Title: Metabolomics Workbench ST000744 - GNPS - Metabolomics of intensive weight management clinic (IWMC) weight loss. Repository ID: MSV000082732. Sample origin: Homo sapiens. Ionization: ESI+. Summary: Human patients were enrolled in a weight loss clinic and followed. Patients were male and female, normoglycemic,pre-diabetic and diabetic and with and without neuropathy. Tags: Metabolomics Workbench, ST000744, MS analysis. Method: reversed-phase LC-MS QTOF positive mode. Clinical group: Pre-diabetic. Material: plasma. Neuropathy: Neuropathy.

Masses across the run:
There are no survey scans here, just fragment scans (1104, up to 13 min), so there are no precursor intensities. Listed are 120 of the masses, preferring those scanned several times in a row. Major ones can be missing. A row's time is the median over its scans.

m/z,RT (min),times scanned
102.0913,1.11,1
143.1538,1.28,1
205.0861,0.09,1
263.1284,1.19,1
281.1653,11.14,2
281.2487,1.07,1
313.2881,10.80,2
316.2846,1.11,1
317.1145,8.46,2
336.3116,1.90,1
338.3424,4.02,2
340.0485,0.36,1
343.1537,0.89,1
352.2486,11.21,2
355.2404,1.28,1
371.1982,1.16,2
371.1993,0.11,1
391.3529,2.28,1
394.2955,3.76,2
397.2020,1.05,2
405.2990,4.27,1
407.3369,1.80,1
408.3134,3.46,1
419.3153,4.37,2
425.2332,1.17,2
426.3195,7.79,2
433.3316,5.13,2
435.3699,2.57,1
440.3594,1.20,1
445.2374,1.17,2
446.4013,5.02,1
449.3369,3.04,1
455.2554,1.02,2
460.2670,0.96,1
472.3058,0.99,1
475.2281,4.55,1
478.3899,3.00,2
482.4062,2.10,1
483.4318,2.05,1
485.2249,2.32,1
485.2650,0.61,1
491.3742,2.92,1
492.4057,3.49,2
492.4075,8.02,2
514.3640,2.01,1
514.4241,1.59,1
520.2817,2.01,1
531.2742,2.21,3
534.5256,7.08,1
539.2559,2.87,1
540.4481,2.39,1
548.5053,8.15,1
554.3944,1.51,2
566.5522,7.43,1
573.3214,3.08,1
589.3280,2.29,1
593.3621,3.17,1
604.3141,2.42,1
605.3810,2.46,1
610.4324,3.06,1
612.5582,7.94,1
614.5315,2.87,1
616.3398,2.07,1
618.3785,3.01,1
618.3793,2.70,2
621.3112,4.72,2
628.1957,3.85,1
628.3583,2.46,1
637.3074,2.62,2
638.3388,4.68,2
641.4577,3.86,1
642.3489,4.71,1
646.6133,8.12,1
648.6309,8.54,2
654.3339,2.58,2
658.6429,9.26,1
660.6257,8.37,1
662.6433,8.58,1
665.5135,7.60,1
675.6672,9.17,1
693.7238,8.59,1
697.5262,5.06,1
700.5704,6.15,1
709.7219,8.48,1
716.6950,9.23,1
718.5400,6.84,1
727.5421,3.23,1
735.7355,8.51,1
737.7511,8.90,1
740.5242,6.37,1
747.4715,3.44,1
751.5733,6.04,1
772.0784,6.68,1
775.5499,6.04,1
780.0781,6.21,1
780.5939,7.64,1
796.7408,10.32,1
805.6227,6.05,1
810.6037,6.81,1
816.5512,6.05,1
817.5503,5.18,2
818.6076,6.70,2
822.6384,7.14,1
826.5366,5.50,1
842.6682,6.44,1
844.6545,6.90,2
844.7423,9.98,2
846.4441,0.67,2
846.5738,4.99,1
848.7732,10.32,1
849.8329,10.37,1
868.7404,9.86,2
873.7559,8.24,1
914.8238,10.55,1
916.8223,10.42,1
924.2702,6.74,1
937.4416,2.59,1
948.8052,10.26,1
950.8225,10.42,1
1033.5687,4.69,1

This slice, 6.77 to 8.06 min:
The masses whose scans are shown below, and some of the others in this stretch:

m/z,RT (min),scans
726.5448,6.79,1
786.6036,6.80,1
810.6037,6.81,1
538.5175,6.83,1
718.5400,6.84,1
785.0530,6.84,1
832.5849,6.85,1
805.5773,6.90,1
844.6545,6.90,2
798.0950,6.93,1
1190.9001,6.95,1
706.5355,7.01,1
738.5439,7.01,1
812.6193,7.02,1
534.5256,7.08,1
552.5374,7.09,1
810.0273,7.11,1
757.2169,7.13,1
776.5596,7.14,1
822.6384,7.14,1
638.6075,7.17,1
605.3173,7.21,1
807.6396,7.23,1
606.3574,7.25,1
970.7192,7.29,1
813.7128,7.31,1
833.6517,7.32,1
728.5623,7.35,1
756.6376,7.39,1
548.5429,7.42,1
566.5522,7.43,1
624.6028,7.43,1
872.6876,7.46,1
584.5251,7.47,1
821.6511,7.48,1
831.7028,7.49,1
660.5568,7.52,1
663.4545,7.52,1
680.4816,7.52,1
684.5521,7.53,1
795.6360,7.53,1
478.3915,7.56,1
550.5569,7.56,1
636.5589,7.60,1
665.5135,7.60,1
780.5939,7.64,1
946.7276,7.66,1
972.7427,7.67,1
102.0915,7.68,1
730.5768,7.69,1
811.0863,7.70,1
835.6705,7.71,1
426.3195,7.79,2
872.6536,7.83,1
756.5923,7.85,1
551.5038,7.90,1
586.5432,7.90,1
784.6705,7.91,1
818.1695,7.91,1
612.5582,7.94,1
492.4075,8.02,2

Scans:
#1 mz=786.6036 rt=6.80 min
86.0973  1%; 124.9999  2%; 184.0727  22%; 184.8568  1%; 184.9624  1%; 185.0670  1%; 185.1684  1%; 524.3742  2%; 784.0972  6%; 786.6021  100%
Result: phosphatidylcholine; PC 36:2; C44H84NO8P; [M+H]+.
Peak assignments:
86.0973 = C5H12N+
124.9999 = C2H6O4P+
184.0727 = C5H15NO4P+
786.6021 = precursor

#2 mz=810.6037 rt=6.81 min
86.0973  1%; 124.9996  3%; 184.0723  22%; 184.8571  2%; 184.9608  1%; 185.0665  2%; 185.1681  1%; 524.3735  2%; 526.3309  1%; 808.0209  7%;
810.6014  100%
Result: Lipid: PC 38:4 (C46H84NO8P, [M+H]+).
Peak assignments:
86.0973 = C5H12N+
124.9996 = C2H6O4P+
184.0723 = C5H15NO4P+
524.3735 = C26H55NO7P+
526.3309 = C28H49NO6P+
810.6014 = precursor

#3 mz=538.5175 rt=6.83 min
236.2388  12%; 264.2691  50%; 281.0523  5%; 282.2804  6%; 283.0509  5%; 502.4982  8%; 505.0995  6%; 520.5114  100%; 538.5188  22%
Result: A weak lead: Cer 34:1;O2, C34H67NO3, [M+H]+.
Peak assignments:
264.2691 = C18H34N+
282.2804 = C18H36NO+
502.4982 = C34H64NO+ (loss of 2 H2O)
520.5114 = C34H66NO2+ (loss of H2O)
538.5188 = precursor

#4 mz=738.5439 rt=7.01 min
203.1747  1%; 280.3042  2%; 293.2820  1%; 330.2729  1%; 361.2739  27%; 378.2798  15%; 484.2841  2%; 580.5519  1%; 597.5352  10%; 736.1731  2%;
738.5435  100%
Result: Likely formula C42H76NO7P ([M+H]+, ion C42H77NO7P+).
Peak assignments:
293.2820 = C20H37O+
361.2739 = C23H37O3+
378.2798 = C26H36NO+
484.2841 = C25H43NO6P+
597.5352 = C37H74O3P+
738.5435 = precursor

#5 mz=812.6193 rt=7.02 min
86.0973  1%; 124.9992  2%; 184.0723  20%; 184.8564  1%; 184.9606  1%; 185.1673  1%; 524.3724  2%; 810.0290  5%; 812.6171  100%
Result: Lipid: PC 38:3 (C46H86NO8P, [M+H]+).
Peak assignments:
86.0973 = C5H12N+
124.9992 = C2H6O4P+
184.0723 = C5H15NO4P+
524.3724 = C26H55NO7P+
812.6171 = precursor

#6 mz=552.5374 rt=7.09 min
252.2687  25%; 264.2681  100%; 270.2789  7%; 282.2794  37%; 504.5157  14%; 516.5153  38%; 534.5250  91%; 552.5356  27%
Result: Fragments are those of a ceramide. Mass fits Cer 18:1;O2/17:0, C35H69NO3, as [M+H]+. Double-bond positions are not determined.
Peak assignments:
252.2687 = C17H34N+
264.2681 = C18H34N+
270.2789 = C17H36NO+
282.2794 = C18H36NO+
504.5157 = C34H66NO+ (loss of CH4O2)
516.5153 = C35H66NO+ (loss of 2 H2O)
534.5250 = C35H68NO2+ (loss of H2O)
552.5356 = precursor

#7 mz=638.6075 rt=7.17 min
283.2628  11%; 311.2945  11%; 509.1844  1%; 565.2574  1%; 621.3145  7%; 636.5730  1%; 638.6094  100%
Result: Best ion formula, uncertain: C40H80NO4+.
Peak assignments:
283.2628 = C18H35O2+
311.2945 = C20H39O2+
638.6094 = precursor

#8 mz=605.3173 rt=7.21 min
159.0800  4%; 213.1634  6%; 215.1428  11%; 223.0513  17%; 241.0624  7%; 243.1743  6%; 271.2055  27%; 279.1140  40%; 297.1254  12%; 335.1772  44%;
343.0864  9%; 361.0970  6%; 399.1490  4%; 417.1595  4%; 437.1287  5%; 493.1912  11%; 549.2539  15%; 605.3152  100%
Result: Formula C33H50O6P2, ion [M+H]+. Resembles Bis (2,4-di-tert-butylphenyl) pentaerythritol diphosphite (CC(C)(C)c1ccc(OP2OCC3(CO2)COP(Oc2ccc(C(C)(C)C)cc2C(C)(C)C)OC3)c(C(C)(C)C)c1) but not peak for peak; possibly an isomer.
Peak assignments:
159.0800 = C11H11O+
213.1634 = C16H21+
215.1428 = C15H19O+
223.0513 = C11H12O3P+
243.1743 = C17H23O+
271.2055 = C19H27O+
279.1140 = C15H20O3P+
335.1772 = C19H28O3P+
605.3152 = precursor

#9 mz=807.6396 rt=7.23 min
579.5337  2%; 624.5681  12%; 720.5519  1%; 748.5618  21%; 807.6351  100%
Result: Lipid SM 40:2;O2 (C45H89N2O6P, [M+Na]+); chains and positions are not fixed.
Peak assignments:
748.5618 = C42H80NNaO6P+ (loss of C3H9N)
807.6351 = precursor

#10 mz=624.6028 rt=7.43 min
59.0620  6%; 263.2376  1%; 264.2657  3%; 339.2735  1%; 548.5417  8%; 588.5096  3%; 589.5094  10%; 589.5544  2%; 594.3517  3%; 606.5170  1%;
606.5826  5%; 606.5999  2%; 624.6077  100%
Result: Reads as inorganic or metal-containing ion.

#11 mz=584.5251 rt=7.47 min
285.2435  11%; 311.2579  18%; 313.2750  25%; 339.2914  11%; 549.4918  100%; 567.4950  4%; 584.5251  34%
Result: DG 32:1, C35H66O5, [M+NH4]+; diacylglycerol by its class-specific fragments.
Peak assignments:
285.2435 = C17H33O3+
311.2579 = C19H35O3+
313.2750 = C19H37O3+
567.4950 = C35H67O5+ (loss of NH3)
584.5251 = precursor

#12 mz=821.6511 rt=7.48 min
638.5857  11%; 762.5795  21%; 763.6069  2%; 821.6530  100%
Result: Likely formula C46H91N2O6P ([M+Na]+, ion C46H91N2NaO6P+).
Peak assignments:
762.5795 = C43H82NNaO6P+ (loss of C3H9N)
821.6530 = precursor

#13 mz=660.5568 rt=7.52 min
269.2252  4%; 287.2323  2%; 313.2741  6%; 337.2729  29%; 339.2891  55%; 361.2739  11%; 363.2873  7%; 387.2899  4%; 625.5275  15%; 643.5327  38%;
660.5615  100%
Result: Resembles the [M+NH4]+ spectrum of DG 38:3 (m/z 664.5875); the precursor differs by -H4. 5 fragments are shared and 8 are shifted. Ion C41H74NO5+, neutral C41H70O5. The formula is firmer than the structure.
Peak assignments:
269.2252 = C20H29+
337.2729 = C21H37O3+
339.2891 = C21H39O3+
361.2739 = C23H37O3+
363.2873 = C23H39O3+
643.5327 = C41H71O5+ (loss of NH3)
660.5615 = precursor

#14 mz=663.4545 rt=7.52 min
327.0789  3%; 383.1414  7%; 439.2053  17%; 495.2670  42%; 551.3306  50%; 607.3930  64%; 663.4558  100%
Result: Level 2: Tris(2,4-di-tert-butylphenyl)phosphate | C42H63O4P | [M+H]+ | CC(C)(C)c1ccc(OP(=O)(Oc2ccc(C(C)(C)C)cc2C(C)(C)C)Oc2ccc(C(C)(C)C)cc2C(C)(C)C)c(C(C)(C)C)c1.
Peak assignments:
383.1414 = C22H24O4P+
439.2053 = C26H32O4P+
495.2670 = C30H40O4P+
551.3306 = C34H48O4P+
607.3930 = C38H56O4P+ (loss of C4H8)
663.4558 = precursor

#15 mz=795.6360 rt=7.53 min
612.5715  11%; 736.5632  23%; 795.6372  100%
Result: Likely formula C44H89N2O6P ([M+Na]+, ion C44H89N2NaO6P+). Class: Sphingolipids.
Peak assignments:
736.5632 = C41H80NNaO6P+ (loss of C3H9N)
795.6372 = precursor

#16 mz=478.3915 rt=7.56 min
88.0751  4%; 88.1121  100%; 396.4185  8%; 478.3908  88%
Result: Ion formula C29H52NO4+; adduct and structure open.
Peak assignments:
88.0751 = C4H10NO+
88.1121 = C5H14N+
478.3908 = precursor

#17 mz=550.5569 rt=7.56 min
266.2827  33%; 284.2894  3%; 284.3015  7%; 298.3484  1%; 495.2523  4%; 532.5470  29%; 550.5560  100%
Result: Likely formula C36H71NO2 ([M+H]+, ion C36H72NO2+).
Peak assignments:
266.2827 = C18H36N+
532.5470 = C36H70NO+ (loss of H2O)
550.5560 = precursor
Candidates for C36H71NO2 [M+H]+, with the chance of each:
6% N-[(E,2S,3R)-3-hydroxyoctadec-4-en-2-yl]octadecanamide, CCCCCCCCCCCCCC=CC(O)C(C)NC(=O)CCCCCCCCCCCCCCCCC
94% other

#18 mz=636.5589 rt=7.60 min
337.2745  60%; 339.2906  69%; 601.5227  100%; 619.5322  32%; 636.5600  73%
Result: The fragments point to diacylglycerol: DG 18:1_18:2, C39H70O5, [M+NH4]+.
Peak assignments:
337.2745 = C21H37O3+
339.2906 = C21H39O3+
619.5322 = C39H71O5+ (loss of NH3)
636.5600 = precursor

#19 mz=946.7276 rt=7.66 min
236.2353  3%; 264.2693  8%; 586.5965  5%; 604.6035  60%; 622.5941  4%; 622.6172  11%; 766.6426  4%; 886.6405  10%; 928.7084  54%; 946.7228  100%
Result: Likely formula C52H99NO13 ([M+H]+, ion C52H100NO13+).
Peak assignments:
264.2693 = C18H34N+
604.6035 = C40H78NO2+
766.6426 = C42H88NO10+
886.6405 = C49H90O13+•
928.7084 = C52H98NO12+ (loss of H2O)
946.7228 = precursor

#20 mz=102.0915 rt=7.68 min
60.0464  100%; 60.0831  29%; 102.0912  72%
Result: Best ion formula, uncertain: C5H12NO+.

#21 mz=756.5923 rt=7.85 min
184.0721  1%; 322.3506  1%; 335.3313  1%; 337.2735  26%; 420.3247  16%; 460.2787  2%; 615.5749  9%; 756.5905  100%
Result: Likely formula C43H82NO7P ([M+H]+, ion C43H83NO7P+). Class: Glycerophospholipids.
Peak assignments:
184.0721 = C5H15NO4P+
335.3313 = C23H43O+
337.2735 = C21H37O3+
420.3247 = C22H47NO4P+
460.2787 = C23H43NO6P+
756.5905 = precursor

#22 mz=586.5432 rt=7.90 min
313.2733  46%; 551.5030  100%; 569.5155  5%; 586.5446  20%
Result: [M+NH4]+ of DG 16:0_16:0, C35H68O5 (rule-based lipid annotation).
Peak assignments:
313.2733 = C19H37O3+
551.5030 = C35H67O4+ (loss of H2O + NH3)
569.5155 = C35H69O5+ (loss of NH3)
586.5446 = precursor

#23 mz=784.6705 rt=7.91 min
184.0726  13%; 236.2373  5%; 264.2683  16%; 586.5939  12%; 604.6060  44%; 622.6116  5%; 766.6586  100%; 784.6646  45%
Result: Likely formula C46H89NO8 ([M+H]+, ion C46H90NO8+). Class: Sphingolipids.
Peak assignments:
236.2373 = C16H30N+
264.2683 = C18H34N+
586.5939 = C40H76NO+
622.6116 = C40H80NO3+
766.6586 = C46H88NO7+ (loss of H2O)
784.6646 = precursor

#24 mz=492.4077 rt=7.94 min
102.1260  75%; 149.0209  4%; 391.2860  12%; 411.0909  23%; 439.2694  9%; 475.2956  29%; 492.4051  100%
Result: Best ion formula, uncertain: C30H54NO4+. A better scan would help confirm this.

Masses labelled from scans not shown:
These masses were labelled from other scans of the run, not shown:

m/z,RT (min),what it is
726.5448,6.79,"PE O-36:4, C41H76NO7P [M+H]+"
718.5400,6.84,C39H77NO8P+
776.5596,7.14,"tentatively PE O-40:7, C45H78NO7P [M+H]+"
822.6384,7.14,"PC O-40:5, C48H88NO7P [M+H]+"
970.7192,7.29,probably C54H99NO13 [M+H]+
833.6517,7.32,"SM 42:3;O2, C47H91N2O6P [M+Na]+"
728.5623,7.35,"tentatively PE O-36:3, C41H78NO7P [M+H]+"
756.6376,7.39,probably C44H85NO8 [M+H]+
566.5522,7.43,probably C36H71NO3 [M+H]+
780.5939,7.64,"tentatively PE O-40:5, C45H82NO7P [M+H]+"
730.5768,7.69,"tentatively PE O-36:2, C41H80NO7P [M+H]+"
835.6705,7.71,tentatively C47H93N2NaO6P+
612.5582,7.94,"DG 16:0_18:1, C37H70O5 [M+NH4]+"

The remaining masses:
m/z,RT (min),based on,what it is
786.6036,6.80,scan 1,"PC 36:2, C44H84NO8P [M+H]+"
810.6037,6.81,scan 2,"PC 38:4, C46H84NO8P [M+H]+"
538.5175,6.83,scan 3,"tentatively Cer 34:1;O2, C34H67NO3 [M+H]+"
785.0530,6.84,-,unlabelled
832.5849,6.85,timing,probably [M+Na]+ of the molecule that gives 810.6037 (PC 38:4)
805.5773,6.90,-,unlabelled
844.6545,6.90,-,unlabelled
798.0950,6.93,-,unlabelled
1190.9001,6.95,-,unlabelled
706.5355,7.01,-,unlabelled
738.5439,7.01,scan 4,probably C42H76NO7P [M+H]+
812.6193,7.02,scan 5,"PC 38:3, C46H86NO8P [M+H]+"
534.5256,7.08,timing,probably [M+H-H2O]+ of the molecule that gives 552.5374 (Cer 18:1;O2/17:0)
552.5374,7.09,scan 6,"Cer 18:1;O2/17:0, C35H69NO3 [M+H]+"
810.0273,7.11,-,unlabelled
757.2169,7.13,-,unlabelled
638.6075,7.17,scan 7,tentatively C40H80NO4+
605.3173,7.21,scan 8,"tentatively Bis (2,4-di-tert-butylphenyl) pentaerythritol diphosphite or an isomer, C33H50O6P2 [M+H]+, usually a lab contaminant"
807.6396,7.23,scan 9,"SM 40:2;O2, C45H89N2O6P [M+Na]+"
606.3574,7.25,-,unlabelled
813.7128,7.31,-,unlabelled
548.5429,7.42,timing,probably [M+H-H2O]+ of the molecule that gives 566.5522 (C36H71NO3)
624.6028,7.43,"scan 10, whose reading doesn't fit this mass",unlabelled
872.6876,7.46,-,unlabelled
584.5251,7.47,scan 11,"DG 32:1, C35H66O5 [M+NH4]+"
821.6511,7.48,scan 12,probably C46H91N2O6P [M+Na]+
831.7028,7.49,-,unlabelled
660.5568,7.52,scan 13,probably C41H70O5 [M+NH4]+
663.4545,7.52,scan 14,"putatively Tris(2,4-di-tert-butylphenyl)phosphate, C42H63O4P [M+H]+, usually a lab contaminant"
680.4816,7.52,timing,"probably [M+NH4]+ of the molecule that gives 663.4545 (putatively Tris(2,4-di-tert-butylphenyl)phosphate), usually a lab contaminant"
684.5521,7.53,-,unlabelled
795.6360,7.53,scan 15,probably C44H89N2O6P [M+Na]+
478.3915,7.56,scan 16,C29H52NO4+
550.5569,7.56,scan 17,probably C36H71NO2 [M+H]+
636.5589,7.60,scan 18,"DG 18:1_18:2, C39H70O5 [M+NH4]+"
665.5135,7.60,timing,probably [M+Na]+ of the molecule that gives 660.5568 (C41H70O5)
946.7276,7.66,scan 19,probably C52H99NO13 [M+H]+
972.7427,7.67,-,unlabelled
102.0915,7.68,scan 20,tentatively C5H12NO+
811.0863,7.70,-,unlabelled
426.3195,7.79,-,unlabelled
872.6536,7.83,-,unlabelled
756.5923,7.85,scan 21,probably C43H82NO7P [M+H]+
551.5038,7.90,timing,probably [M+H-H2O]+ of the molecule that gives 586.5432 (DG 16:0_16:0)
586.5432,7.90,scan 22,"DG 16:0_16:0, C35H68O5 [M+NH4]+"
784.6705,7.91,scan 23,probably C46H89NO8 [M+H]+
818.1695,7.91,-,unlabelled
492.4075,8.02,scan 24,tentatively C30H54NO4+

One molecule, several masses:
- At 6.81 min, 2 masses probably come from one molecule, PC 38:4 (C46H84NO8P): 810.6037 [M+H]+ and 832.5849 [M+Na]+.
- At 7.09 min, 2 masses probably come from one molecule, Cer 18:1;O2/17:0 (C35H69NO3): 552.5374 [M+H]+ and 534.5256 [M+H-H2O]+.
- At 7.43 min, 2 masses probably come from one molecule, C36H71NO3: 566.5522 [M+H]+ and 548.5429 [M+H-H2O]+.
- At 7.52 min, 2 masses probably come from one molecule, C41H70O5: 660.5568 [M+NH4]+ and 665.5135 [M+Na]+.
- At 7.52 min, 2 masses probably come from one molecule, putatively Tris(2,4-di-tert-butylphenyl)phosphate (C42H63O4P), usually a lab contaminant: 663.4545 [M+H]+ and 680.4816 [M+NH4]+.
- At 7.90 min, 2 masses probably come from one molecule, DG 16:0_16:0 (C35H68O5): 586.5432 [M+NH4]+ and 551.5038 [M+H-H2O]+.